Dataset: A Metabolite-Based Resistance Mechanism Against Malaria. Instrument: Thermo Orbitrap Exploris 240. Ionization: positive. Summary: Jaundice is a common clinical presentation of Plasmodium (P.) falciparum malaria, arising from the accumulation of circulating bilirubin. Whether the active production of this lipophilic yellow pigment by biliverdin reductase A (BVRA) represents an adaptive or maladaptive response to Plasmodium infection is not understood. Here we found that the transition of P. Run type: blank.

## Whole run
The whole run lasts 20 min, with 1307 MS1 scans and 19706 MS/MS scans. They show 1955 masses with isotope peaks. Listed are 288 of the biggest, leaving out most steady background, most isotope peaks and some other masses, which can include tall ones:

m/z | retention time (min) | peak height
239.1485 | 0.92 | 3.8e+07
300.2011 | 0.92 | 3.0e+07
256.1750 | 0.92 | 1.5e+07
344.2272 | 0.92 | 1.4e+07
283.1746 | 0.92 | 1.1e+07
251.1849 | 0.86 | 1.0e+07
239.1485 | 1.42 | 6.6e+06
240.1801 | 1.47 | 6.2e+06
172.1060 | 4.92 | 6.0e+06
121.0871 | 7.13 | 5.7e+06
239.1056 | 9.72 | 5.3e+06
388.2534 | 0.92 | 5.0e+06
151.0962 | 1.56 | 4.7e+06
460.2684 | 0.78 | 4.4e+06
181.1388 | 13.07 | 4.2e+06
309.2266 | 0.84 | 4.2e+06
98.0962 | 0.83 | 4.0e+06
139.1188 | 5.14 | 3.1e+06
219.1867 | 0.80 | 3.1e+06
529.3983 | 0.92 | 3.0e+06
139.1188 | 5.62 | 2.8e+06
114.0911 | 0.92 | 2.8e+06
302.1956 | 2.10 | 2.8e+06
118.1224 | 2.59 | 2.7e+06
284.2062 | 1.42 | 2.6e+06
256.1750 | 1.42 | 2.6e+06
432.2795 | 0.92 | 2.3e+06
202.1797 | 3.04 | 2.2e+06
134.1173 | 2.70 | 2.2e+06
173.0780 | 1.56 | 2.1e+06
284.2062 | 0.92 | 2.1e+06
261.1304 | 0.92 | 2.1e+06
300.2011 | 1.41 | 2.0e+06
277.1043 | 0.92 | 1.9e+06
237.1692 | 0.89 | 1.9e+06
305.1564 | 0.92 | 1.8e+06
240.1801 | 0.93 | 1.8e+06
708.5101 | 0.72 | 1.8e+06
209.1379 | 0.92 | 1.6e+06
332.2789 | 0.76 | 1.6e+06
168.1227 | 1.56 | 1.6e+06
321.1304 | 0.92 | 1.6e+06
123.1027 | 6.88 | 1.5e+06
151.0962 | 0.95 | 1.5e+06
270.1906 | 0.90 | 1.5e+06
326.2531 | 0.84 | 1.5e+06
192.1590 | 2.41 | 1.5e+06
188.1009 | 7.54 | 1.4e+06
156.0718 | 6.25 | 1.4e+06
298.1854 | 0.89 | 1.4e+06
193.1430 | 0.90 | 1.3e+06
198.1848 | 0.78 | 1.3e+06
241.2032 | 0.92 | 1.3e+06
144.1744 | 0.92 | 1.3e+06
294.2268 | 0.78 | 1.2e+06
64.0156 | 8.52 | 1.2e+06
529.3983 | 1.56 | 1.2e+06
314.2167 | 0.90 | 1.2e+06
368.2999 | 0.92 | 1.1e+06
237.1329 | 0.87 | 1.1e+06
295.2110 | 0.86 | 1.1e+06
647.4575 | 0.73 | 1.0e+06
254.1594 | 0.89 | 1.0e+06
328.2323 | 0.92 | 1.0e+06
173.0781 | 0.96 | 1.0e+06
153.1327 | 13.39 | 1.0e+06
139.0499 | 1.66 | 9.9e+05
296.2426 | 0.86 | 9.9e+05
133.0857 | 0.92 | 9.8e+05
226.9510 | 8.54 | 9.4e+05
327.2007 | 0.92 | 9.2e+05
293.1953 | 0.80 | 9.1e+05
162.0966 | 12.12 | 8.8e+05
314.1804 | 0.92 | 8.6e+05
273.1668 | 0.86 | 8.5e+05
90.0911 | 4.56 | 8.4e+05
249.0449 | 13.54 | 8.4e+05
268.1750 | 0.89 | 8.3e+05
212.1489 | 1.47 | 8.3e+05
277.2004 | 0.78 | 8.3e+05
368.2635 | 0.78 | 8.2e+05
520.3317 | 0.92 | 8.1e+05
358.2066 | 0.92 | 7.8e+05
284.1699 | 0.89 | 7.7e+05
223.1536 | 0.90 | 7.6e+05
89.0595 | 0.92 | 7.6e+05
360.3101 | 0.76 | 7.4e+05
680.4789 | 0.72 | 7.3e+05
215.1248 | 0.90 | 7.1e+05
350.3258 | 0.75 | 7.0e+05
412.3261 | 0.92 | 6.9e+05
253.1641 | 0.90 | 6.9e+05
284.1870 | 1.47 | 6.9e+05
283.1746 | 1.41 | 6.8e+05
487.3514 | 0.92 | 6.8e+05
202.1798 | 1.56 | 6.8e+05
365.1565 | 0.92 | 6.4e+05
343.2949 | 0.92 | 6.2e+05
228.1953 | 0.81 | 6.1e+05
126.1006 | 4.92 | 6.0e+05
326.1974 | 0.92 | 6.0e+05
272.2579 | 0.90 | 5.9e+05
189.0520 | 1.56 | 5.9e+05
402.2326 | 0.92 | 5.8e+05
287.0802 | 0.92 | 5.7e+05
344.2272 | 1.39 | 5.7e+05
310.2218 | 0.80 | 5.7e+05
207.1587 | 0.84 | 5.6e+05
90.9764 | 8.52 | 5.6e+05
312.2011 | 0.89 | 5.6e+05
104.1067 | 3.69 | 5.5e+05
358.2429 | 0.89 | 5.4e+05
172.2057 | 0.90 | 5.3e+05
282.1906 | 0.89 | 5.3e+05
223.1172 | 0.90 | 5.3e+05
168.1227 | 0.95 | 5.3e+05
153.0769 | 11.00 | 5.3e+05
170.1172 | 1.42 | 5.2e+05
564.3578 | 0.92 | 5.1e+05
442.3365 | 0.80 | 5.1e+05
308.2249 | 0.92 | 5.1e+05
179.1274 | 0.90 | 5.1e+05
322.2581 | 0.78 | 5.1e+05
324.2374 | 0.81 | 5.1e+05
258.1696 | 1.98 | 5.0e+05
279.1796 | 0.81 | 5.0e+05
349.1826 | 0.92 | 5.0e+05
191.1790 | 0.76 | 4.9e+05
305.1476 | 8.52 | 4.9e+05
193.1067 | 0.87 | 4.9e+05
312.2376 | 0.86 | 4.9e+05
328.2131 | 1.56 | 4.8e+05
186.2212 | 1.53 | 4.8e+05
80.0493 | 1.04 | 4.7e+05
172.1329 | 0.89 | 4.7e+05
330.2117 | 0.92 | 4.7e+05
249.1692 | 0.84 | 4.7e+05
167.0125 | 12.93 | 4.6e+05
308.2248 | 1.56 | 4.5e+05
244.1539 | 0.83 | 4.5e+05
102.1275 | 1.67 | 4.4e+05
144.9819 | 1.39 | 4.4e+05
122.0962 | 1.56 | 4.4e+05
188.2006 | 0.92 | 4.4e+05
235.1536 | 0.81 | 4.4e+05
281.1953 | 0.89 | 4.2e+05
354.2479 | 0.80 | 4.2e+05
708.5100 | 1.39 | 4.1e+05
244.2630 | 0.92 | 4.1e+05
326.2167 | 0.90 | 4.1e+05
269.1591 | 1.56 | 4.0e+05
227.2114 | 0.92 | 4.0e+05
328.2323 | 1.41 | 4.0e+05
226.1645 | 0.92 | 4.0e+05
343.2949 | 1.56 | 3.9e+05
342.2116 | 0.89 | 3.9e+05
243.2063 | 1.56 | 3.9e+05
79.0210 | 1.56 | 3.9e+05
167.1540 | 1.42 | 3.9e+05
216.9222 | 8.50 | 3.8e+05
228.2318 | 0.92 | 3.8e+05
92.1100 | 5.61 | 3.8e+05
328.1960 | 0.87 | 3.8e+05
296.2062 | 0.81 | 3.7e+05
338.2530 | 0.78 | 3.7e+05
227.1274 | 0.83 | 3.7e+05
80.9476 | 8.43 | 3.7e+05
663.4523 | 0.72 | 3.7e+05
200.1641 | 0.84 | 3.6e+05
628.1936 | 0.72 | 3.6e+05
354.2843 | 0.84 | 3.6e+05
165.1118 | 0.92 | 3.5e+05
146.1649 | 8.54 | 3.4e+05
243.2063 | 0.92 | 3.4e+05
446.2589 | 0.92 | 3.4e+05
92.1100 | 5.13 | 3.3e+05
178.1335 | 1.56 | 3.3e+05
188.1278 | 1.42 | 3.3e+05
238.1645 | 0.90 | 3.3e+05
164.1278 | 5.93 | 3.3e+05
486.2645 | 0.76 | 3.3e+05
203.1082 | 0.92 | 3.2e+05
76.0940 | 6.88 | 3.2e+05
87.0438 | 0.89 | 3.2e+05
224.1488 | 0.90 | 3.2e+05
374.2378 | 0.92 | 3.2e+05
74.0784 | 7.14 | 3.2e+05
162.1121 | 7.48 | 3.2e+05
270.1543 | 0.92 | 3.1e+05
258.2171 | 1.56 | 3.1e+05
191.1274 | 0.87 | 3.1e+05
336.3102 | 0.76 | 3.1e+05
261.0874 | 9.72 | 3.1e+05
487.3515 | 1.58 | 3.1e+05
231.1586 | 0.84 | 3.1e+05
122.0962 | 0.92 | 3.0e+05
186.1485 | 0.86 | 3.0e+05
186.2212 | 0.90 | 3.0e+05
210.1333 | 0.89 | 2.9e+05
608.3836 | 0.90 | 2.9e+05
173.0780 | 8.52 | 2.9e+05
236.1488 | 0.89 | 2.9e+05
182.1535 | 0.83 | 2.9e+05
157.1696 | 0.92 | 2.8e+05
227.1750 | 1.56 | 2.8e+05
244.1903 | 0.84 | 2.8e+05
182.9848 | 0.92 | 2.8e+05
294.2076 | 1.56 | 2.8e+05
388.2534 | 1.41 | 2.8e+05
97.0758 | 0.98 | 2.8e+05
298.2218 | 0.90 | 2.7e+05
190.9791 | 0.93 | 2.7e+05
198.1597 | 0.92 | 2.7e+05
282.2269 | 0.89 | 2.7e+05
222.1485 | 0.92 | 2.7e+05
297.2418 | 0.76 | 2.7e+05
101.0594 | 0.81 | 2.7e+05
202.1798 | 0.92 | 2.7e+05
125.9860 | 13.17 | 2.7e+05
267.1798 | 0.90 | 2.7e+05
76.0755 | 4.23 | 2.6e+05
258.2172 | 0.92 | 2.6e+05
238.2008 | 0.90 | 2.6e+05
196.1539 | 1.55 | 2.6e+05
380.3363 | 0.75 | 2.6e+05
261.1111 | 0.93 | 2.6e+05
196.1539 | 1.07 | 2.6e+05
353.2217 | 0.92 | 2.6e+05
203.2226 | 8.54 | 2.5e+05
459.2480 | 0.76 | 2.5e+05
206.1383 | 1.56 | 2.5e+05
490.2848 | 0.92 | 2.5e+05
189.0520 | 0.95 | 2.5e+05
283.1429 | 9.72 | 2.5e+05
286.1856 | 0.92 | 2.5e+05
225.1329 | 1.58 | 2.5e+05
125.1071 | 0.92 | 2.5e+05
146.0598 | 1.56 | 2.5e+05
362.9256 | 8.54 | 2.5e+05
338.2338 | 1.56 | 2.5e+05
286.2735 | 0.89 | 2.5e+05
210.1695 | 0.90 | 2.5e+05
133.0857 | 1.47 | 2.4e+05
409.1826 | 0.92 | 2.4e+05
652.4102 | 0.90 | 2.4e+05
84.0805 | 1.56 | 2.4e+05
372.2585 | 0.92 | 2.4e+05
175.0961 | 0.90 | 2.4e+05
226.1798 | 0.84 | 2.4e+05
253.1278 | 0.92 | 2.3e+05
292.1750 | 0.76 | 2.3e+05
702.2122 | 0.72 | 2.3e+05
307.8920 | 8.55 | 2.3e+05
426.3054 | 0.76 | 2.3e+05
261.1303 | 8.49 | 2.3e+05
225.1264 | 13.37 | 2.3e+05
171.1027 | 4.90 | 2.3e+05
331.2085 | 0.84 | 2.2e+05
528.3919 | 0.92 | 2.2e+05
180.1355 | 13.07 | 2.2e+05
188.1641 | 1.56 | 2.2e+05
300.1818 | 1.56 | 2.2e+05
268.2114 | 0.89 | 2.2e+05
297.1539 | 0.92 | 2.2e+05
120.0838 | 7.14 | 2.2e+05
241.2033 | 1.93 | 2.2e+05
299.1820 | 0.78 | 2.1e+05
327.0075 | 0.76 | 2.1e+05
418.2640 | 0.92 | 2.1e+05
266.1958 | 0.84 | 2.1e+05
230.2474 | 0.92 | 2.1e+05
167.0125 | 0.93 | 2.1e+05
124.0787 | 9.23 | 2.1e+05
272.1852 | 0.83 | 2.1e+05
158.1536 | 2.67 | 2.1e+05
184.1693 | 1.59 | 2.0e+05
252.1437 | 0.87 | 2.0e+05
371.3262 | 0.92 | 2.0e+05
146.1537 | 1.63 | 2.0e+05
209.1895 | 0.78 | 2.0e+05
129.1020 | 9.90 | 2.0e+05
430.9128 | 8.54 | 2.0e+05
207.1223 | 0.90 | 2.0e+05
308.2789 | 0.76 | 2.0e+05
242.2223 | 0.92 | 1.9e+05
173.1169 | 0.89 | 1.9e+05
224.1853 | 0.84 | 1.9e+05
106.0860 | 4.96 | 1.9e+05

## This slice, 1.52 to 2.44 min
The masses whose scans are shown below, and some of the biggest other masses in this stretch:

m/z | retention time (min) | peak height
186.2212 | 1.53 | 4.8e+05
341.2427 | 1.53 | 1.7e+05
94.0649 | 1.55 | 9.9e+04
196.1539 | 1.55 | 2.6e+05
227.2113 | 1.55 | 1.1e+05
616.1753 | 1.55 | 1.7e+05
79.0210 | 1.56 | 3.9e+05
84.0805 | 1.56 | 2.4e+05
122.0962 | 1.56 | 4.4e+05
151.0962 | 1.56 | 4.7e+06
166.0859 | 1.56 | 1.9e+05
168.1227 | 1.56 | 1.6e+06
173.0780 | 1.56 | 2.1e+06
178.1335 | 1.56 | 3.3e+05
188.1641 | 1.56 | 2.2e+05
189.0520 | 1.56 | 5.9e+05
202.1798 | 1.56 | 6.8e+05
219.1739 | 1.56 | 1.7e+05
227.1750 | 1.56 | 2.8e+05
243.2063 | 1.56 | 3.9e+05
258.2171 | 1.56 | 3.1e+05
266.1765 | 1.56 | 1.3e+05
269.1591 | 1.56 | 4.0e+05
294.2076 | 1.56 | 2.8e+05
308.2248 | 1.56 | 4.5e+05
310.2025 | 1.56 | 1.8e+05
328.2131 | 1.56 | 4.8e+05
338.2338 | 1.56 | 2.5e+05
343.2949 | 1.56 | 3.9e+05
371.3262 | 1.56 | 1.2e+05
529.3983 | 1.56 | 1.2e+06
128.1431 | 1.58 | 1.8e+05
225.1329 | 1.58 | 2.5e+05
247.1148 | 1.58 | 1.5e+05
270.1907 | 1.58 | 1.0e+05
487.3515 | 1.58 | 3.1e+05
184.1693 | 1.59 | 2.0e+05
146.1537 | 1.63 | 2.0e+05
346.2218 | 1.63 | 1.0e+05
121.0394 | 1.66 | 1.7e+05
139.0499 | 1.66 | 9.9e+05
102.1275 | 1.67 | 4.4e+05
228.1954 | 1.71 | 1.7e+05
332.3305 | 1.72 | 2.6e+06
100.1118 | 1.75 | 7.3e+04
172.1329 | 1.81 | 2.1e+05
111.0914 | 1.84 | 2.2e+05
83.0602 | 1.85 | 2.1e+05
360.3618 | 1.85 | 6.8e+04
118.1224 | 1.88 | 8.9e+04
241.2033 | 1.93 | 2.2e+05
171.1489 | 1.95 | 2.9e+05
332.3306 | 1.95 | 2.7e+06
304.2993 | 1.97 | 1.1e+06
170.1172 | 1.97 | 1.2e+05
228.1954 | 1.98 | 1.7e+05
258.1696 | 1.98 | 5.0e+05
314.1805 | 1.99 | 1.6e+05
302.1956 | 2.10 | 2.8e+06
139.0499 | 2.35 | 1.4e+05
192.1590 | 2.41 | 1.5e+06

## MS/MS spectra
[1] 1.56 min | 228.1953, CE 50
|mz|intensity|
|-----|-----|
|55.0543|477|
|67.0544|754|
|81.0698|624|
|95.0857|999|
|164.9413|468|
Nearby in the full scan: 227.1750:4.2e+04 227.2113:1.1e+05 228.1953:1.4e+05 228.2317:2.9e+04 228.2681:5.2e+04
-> The ion is C13H26NO2+. Confidence 1.00.
Peak formulas, by exact mass:
m/z 95.0857 C7H11+ (loss of C6H15NO2)
m/z 81.0698 C6H9+ (loss of C7H17NO2)
m/z 67.0544 C5H7+ (loss of C8H19NO2)
m/z 55.0543 C4H7+ (loss of C9H19NO2)

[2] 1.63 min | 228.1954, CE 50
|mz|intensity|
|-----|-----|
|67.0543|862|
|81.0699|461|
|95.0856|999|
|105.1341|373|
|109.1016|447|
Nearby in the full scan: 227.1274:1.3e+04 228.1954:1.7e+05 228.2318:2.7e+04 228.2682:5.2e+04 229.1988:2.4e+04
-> The ion is C13H26NO2+. Confidence 0.99.
Peak formulas, by exact mass:
m/z 109.1016 C8H13+ (loss of C5H13NO2)
m/z 95.0856 C7H11+ (loss of C6H15NO2)
m/z 81.0699 C6H9+ (loss of C7H17NO2)
m/z 67.0543 C5H7+ (loss of C8H19NO2)

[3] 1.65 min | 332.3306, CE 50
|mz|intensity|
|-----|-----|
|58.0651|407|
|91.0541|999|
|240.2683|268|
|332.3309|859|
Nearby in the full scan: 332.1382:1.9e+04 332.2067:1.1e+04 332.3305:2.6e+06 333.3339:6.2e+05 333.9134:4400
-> The ion is C23H42N+. Confidence 1.00.
Peak formulas, by exact mass:
m/z 332.3309 precursor
m/z 240.2683 C16H34N+ (loss of C7H8)
m/z 91.0541 C7H7+
m/z 58.0651 C3H8N+

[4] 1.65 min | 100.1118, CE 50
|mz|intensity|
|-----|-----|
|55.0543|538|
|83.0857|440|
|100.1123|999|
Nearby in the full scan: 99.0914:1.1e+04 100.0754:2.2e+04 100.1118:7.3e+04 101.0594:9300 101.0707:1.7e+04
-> The ion is C6H14N+. Confidence 1.00.
Peak formulas, by exact mass:
m/z 100.1123 precursor
m/z 83.0857 C6H11+ (loss of NH3)
m/z 55.0543 C4H7+ (loss of C2H7N)

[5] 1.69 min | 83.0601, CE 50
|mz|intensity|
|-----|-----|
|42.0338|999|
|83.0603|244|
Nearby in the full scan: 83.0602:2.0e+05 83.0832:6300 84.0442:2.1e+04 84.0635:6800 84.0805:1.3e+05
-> The ion is C4H7N2+. Confidence 0.97.
Peak formulas, by exact mass:
m/z 83.0603 precursor
m/z 42.0338 C2H4N+ (loss of C2H3N)

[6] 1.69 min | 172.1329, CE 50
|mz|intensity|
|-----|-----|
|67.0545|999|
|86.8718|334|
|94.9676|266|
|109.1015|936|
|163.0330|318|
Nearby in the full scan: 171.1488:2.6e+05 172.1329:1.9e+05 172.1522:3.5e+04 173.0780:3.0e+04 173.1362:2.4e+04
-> The ion is C9H18NO2+. Confidence 0.99.
Peak formulas, by exact mass:
m/z 109.1015 C8H13+ (loss of CH5NO2)
m/z 67.0545 C5H7+ (loss of C4H11NO2)

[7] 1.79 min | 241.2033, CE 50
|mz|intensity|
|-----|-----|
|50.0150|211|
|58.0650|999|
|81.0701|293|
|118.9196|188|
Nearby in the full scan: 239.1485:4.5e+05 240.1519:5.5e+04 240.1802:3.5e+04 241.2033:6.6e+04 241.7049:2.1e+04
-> Reads as multiply charged ion. Another ion of the same compound would help confirm this. Confidence 0.90.

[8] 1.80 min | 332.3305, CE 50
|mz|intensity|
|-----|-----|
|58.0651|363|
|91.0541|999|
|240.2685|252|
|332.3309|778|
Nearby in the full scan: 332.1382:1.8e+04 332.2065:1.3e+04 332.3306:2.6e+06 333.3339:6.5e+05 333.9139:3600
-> [M]+ of C23H42N: Benzyl-dimethyl-tetradecylammonium, CCCCCCCCCCCCCC[N+](C)(C)Cc1ccccc1, or an isomer much like it. Confidence 0.97. Likely class: Benzene and substituted derivatives.
Peak formulas, by exact mass:
m/z 332.3309 precursor
m/z 240.2685 C16H34N+ (loss of C7H8)
m/z 91.0541 C7H7+
m/z 58.0651 C3H8N+

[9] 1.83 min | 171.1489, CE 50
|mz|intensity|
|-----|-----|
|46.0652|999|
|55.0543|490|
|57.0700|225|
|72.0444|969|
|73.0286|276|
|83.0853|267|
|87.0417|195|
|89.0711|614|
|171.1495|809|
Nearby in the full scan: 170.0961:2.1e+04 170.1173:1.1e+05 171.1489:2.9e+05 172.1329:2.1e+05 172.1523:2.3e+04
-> 3-Cyclohexyl-1,1-dimethylurea, CN(C)C(=O)NC1CCCCC1; C9H18N2O, [M+H]+. No standard was run. Confidence 0.91. Likely class: Organic carbonic acids and derivatives.
Possible structures for C9H18N2O [M+H]+ (probability):
3-Cyclohexyl-1,1-dimethylurea, CN(C)C(=O)NC1CCCCC1 (0.91)
something else (0.09)
Peak formulas, by exact mass:
m/z 171.1495 precursor
m/z 89.0711 C3H9N2O+ (loss of C6H10)
m/z 83.0853 C6H11+ from *C1CCCCC1
m/z 72.0444 C3H6NO+ (loss of C6H13N)
m/z 57.0700 C4H9+ (loss of C5H10N2O)
m/z 55.0543 C4H7+ (loss of C5H12N2O)
m/z 46.0652 C2H8N+ (loss of C7H11NO)

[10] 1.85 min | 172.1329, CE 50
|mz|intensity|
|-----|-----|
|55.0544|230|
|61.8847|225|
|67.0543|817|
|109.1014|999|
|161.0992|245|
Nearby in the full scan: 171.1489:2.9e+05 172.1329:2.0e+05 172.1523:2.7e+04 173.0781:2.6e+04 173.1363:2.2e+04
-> The ion is C9H18NO2+. Confidence 1.00.
Peak formulas, by exact mass:
m/z 109.1014 C8H13+ (loss of CH5NO2)
m/z 67.0543 C5H7+ (loss of C4H11NO2)
m/z 55.0544 C4H7+ (loss of C5H11NO2)

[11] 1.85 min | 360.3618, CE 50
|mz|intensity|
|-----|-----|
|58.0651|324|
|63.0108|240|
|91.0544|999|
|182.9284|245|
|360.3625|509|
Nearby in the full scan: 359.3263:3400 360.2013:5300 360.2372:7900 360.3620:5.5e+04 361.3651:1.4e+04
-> The ion is C25H46N+. Confidence 1.00. Likely class: Benzene and substituted derivatives.
Peak formulas, by exact mass:
m/z 360.3625 precursor
m/z 91.0544 C7H7+
m/z 58.0651 C3H8N+

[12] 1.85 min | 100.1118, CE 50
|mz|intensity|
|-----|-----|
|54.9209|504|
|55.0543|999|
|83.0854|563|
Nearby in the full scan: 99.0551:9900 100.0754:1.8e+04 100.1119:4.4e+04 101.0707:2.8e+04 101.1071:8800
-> The ion is C6H14N+. Confidence 1.00.
Peak formulas, by exact mass:
m/z 83.0854 C6H11+ (loss of NH3)
m/z 55.0543 C4H7+ (loss of C2H7N)

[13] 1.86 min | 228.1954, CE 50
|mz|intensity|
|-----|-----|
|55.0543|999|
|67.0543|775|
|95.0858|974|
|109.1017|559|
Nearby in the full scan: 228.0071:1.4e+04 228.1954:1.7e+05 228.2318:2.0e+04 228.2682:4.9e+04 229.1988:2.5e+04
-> The ion is C13H26NO2+. Confidence 0.99.
Peak formulas, by exact mass:
m/z 109.1017 C8H13+ (loss of C5H13NO2)
m/z 95.0858 C7H11+ (loss of C6H15NO2)
m/z 67.0543 C5H7+ (loss of C8H19NO2)
m/z 55.0543 C4H7+ (loss of C9H19NO2)

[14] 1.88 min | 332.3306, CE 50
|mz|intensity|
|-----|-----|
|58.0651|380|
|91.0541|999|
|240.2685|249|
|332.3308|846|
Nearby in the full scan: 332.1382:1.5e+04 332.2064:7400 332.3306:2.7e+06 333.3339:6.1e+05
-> [M]+ of C23H42N: Benzyl-dimethyl-tetradecylammonium, CCCCCCCCCCCCCC[N+](C)(C)Cc1ccccc1, or an isomer much like it. Confidence 0.97. Likely class: Benzene and substituted derivatives.
Peak formulas, by exact mass:
m/z 332.3308 precursor
m/z 240.2685 C16H34N+ (loss of C7H8)
m/z 91.0541 C7H7+
m/z 58.0651 C3H8N+

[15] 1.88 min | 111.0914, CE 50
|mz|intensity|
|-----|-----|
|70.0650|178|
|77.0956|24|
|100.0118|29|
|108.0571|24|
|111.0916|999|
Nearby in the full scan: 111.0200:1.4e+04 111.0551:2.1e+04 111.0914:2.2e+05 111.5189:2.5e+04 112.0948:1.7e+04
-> The ion is C6H11N2+. Confidence 0.98.
Peak formulas, by exact mass:
m/z 111.0916 precursor
m/z 70.0650 C4H8N+ (loss of C2H3N)

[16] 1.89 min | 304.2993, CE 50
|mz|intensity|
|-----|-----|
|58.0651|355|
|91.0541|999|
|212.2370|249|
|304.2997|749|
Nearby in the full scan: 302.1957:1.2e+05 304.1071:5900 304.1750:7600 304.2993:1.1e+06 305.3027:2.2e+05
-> The ion is C21H38N+. Confidence 1.00. Likely class: Benzene and substituted derivatives.
Peak formulas, by exact mass:
m/z 304.2997 precursor
m/z 212.2370 C14H30N+ (loss of C7H8)
m/z 91.0541 C7H7+
m/z 58.0651 C3H8N+

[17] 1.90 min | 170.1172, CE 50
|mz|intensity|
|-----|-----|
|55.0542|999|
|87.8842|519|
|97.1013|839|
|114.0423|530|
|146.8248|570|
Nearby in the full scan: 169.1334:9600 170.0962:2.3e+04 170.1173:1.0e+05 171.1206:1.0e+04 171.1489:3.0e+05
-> The ion is C9H16NO2+. Confidence 0.98.
Peak formulas, by exact mass:
m/z 97.1013 C7H13+ (loss of C2H3NO2)
m/z 55.0542 C4H7+ (loss of C5H9NO2)

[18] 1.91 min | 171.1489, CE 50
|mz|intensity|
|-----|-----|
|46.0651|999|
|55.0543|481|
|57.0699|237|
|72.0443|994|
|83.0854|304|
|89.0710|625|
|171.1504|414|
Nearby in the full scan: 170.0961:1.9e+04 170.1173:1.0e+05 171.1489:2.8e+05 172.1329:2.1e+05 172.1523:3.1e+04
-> 3-Cyclohexyl-1,1-dimethylurea, CN(C)C(=O)NC1CCCCC1; C9H18N2O, [M+H]+. No standard was run. Confidence 0.92. Likely class: Organic carbonic acids and derivatives.
Possible structures for C9H18N2O [M+H]+ (probability):
3-Cyclohexyl-1,1-dimethylurea, CN(C)C(=O)NC1CCCCC1 (0.92)
something else (0.08)
Peak formulas, by exact mass:
m/z 171.1504 precursor
m/z 89.0710 C3H9N2O+ (loss of C6H10)
m/z 83.0854 C6H11+ from *C1CCCCC1
m/z 72.0443 C3H6NO+ (loss of C6H13N)
m/z 57.0699 C4H9+ (loss of C5H10N2O)
m/z 55.0543 C4H7+ (loss of C5H12N2O)
m/z 46.0651 C2H8N+ (loss of C7H11NO)

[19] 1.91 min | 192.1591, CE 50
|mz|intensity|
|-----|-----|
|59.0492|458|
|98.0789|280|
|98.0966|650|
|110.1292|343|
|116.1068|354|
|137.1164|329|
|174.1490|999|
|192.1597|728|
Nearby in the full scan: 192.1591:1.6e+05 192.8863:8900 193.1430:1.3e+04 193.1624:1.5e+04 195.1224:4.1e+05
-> C9H22NO3+; most likely C9H21NO3 as [M+H]+. No structure assigned. Confidence 0.77.
Possible structures for C9H21NO3 [M+H]+ (probability):
Triisopropanolamine, CC(O)CN(CC(C)O)CC(C)O (0.10)
something else (0.90)
Peak formulas, by exact mass:
m/z 192.1597 precursor
m/z 174.1490 C9H20NO2+ (loss of H2O)
m/z 116.1068 C6H14NO+ (loss of C3H8O2)
m/z 98.0966 C6H12N+
m/z 59.0492 C3H7O+ (loss of C6H15NO2)

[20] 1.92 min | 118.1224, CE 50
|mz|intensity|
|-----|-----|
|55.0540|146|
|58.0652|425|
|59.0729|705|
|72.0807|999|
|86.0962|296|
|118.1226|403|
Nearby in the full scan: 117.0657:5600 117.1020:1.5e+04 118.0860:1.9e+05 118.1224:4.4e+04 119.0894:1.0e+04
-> The ion is C6H16NO+. Confidence 1.00. Likely class: Organonitrogen compounds.
Possible structures for C6H16NO [M]+ (probability):
2-methylcholine, CC(O)C[N+](C)(C)C (0.10)
something else (0.90)
Peak formulas, by exact mass:
m/z 118.1226 precursor
m/z 86.0962 C5H12N+ (loss of CH4O)
m/z 72.0807 C4H10N+ (loss of C2H6O)
m/z 58.0652 C3H8N+ (loss of C3H8O)
m/z 55.0540 C4H7+

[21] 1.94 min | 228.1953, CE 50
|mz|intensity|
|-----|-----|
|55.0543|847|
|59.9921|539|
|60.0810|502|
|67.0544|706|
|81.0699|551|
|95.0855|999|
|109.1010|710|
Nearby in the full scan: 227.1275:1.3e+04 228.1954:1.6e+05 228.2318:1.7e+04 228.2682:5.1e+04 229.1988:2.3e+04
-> The ion is C13H26NO2+. Confidence 1.00.
Peak formulas, by exact mass:
m/z 109.1010 C8H13+ (loss of C5H13NO2)
m/z 95.0855 C7H11+ (loss of C6H15NO2)
m/z 81.0699 C6H9+ (loss of C7H17NO2)
m/z 67.0544 C5H7+ (loss of C8H19NO2)
m/z 60.0810 C3H10N+ (loss of C10H16O2)
m/z 55.0543 C4H7+ (loss of C9H19NO2)

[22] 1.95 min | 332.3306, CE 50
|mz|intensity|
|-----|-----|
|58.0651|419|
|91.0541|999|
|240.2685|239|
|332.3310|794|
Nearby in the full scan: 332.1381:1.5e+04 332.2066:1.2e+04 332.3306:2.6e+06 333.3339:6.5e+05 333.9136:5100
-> [M]+ of C23H42N: Benzyl-dimethyl-tetradecylammonium, CCCCCCCCCCCCCC[N+](C)(C)Cc1ccccc1, or an isomer much like it. Confidence 0.97. Likely class: Benzene and substituted derivatives.
Peak formulas, by exact mass:
m/z 332.3310 precursor
m/z 240.2685 C16H34N+ (loss of C7H8)
m/z 91.0541 C7H7+
m/z 58.0651 C3H8N+

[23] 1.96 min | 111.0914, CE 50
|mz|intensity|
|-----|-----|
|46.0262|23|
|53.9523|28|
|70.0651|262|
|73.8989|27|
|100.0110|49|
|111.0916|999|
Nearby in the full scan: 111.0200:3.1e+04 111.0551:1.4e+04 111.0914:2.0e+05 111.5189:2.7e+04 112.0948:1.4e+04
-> The ion is C6H11N2+. Confidence 0.98.
Peak formulas, by exact mass:
m/z 111.0916 precursor
m/z 70.0651 C4H8N+ (loss of C2H3N)

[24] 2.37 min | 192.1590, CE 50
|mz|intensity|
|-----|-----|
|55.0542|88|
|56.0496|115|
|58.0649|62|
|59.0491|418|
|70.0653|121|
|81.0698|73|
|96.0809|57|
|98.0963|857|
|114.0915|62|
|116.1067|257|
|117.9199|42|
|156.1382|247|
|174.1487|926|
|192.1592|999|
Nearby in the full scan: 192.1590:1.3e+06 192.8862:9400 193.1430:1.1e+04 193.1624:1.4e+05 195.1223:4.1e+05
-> C9H21NO3, seen as [M+H]+. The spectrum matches Triisopropanolamine, C(C)(O)CN(CC(C)O)CC(C)O (MSI level 2).
Peak formulas, by exact mass:
m/z 192.1592 precursor
m/z 174.1487 C9H20NO2+ (loss of H2O)
m/z 156.1382 C9H18NO+ (loss of 2 H2O)
m/z 116.1067 C6H14NO+ (loss of C3H8O2)
m/z 114.0915 C6H12NO+
m/z 98.0963 C6H12N+
m/z 96.0809 C6H10N+
m/z 81.0698 C6H9+
m/z 70.0653 C4H8N+
m/z 59.0491 C3H7O+ (loss of C6H15NO2)
m/z 58.0649 C3H8N+ (loss of C6H14O3)
m/z 56.0496 C3H6N+
m/z 55.0542 C4H7+

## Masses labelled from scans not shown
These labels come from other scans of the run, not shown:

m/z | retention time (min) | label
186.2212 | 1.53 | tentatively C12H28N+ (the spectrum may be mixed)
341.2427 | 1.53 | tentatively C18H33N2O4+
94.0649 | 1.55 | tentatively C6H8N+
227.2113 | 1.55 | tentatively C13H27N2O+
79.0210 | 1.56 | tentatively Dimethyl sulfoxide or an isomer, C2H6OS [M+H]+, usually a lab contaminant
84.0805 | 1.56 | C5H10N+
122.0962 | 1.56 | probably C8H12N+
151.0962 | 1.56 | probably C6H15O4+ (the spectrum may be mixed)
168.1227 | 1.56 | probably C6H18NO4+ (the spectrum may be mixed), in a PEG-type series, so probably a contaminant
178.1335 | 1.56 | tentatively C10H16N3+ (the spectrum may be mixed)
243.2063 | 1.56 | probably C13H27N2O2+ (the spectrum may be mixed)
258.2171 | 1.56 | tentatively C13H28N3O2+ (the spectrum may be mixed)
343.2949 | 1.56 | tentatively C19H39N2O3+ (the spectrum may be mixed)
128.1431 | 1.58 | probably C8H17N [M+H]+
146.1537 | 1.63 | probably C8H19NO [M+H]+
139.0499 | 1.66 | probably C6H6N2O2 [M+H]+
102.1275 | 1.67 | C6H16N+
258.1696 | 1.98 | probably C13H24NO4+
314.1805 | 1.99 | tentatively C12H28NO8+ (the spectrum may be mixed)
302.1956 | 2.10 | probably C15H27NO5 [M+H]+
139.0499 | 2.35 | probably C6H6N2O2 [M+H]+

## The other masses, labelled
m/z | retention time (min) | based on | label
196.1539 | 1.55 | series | likely a PEG-type polymer or detergent, in a series with steps of C2H4O
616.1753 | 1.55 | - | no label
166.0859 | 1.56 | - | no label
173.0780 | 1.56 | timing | probably [M+Na]+ of the molecule that gives 151.0962 (C6H14O4)
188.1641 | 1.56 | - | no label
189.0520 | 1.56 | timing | probably [M+K]+ of the molecule that gives 151.0962 (C6H14O4)
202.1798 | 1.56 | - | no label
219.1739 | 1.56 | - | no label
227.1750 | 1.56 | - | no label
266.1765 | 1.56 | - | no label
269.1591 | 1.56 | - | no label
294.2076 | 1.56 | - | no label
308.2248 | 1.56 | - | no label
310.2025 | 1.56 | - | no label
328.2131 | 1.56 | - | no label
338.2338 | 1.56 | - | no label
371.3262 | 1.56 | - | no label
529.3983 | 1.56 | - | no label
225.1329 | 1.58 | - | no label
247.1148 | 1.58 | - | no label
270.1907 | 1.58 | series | likely a PEG-type polymer or detergent, in a series with steps of C2H4O
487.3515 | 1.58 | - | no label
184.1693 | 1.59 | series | likely a PEG-type polymer or detergent, in a series with steps of C2H4O
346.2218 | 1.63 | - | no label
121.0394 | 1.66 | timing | probably [M+H-H2O]+ of the molecule that gives 139.0499 (C6H6N2O2)
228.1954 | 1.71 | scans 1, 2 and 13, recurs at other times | C13H26NO2+ (perhaps background, or a peak's tail)
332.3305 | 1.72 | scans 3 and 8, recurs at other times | Benzyl-dimethyl-tetradecylammonium or an isomer, C23H42N [M]+, usually a lab contaminant (perhaps background, or a peak's tail)
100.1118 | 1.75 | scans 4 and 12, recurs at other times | C6H14N+ (perhaps background, or a peak's tail)
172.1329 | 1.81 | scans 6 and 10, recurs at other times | C9H18NO2+ (perhaps background, or a peak's tail)
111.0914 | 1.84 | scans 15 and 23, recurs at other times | C6H11N2+ (perhaps background, or a peak's tail)
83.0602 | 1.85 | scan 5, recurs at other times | C4H7N2+ (perhaps background, or a peak's tail)
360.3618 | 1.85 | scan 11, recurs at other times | C25H46N+ (perhaps background, or a peak's tail)
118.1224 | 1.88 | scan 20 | C6H16NO+
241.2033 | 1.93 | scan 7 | probably a multiply charged ion
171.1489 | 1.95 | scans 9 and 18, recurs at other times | 3-Cyclohexyl-1,1-dimethylurea, C9H18N2O [M+H]+ (perhaps background, or a peak's tail)
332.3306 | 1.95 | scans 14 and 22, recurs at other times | Benzyl-dimethyl-tetradecylammonium or an isomer, C23H42N [M]+, usually a lab contaminant (perhaps background, or a peak's tail)
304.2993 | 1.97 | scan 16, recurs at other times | C21H38N+ (perhaps background, or a peak's tail)
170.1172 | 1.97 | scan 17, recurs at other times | C9H16NO2+ (perhaps background, or a peak's tail)
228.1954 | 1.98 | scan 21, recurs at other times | C13H26NO2+ (perhaps background, or a peak's tail)
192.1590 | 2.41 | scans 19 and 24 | putatively Triisopropanolamine, C9H21NO3 [M+H]+, usually a lab contaminant

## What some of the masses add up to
- At 1.56 min, 3 masses probably come from one molecule, C6H14O4: 151.0962 [M+H]+, 173.0780 [M+Na]+ and 189.0520 [M+K]+.
- At 1.66 min, 2 masses probably come from one molecule, C6H6N2O2: 139.0499 [M+H]+ and 121.0394 [M+H-H2O]+.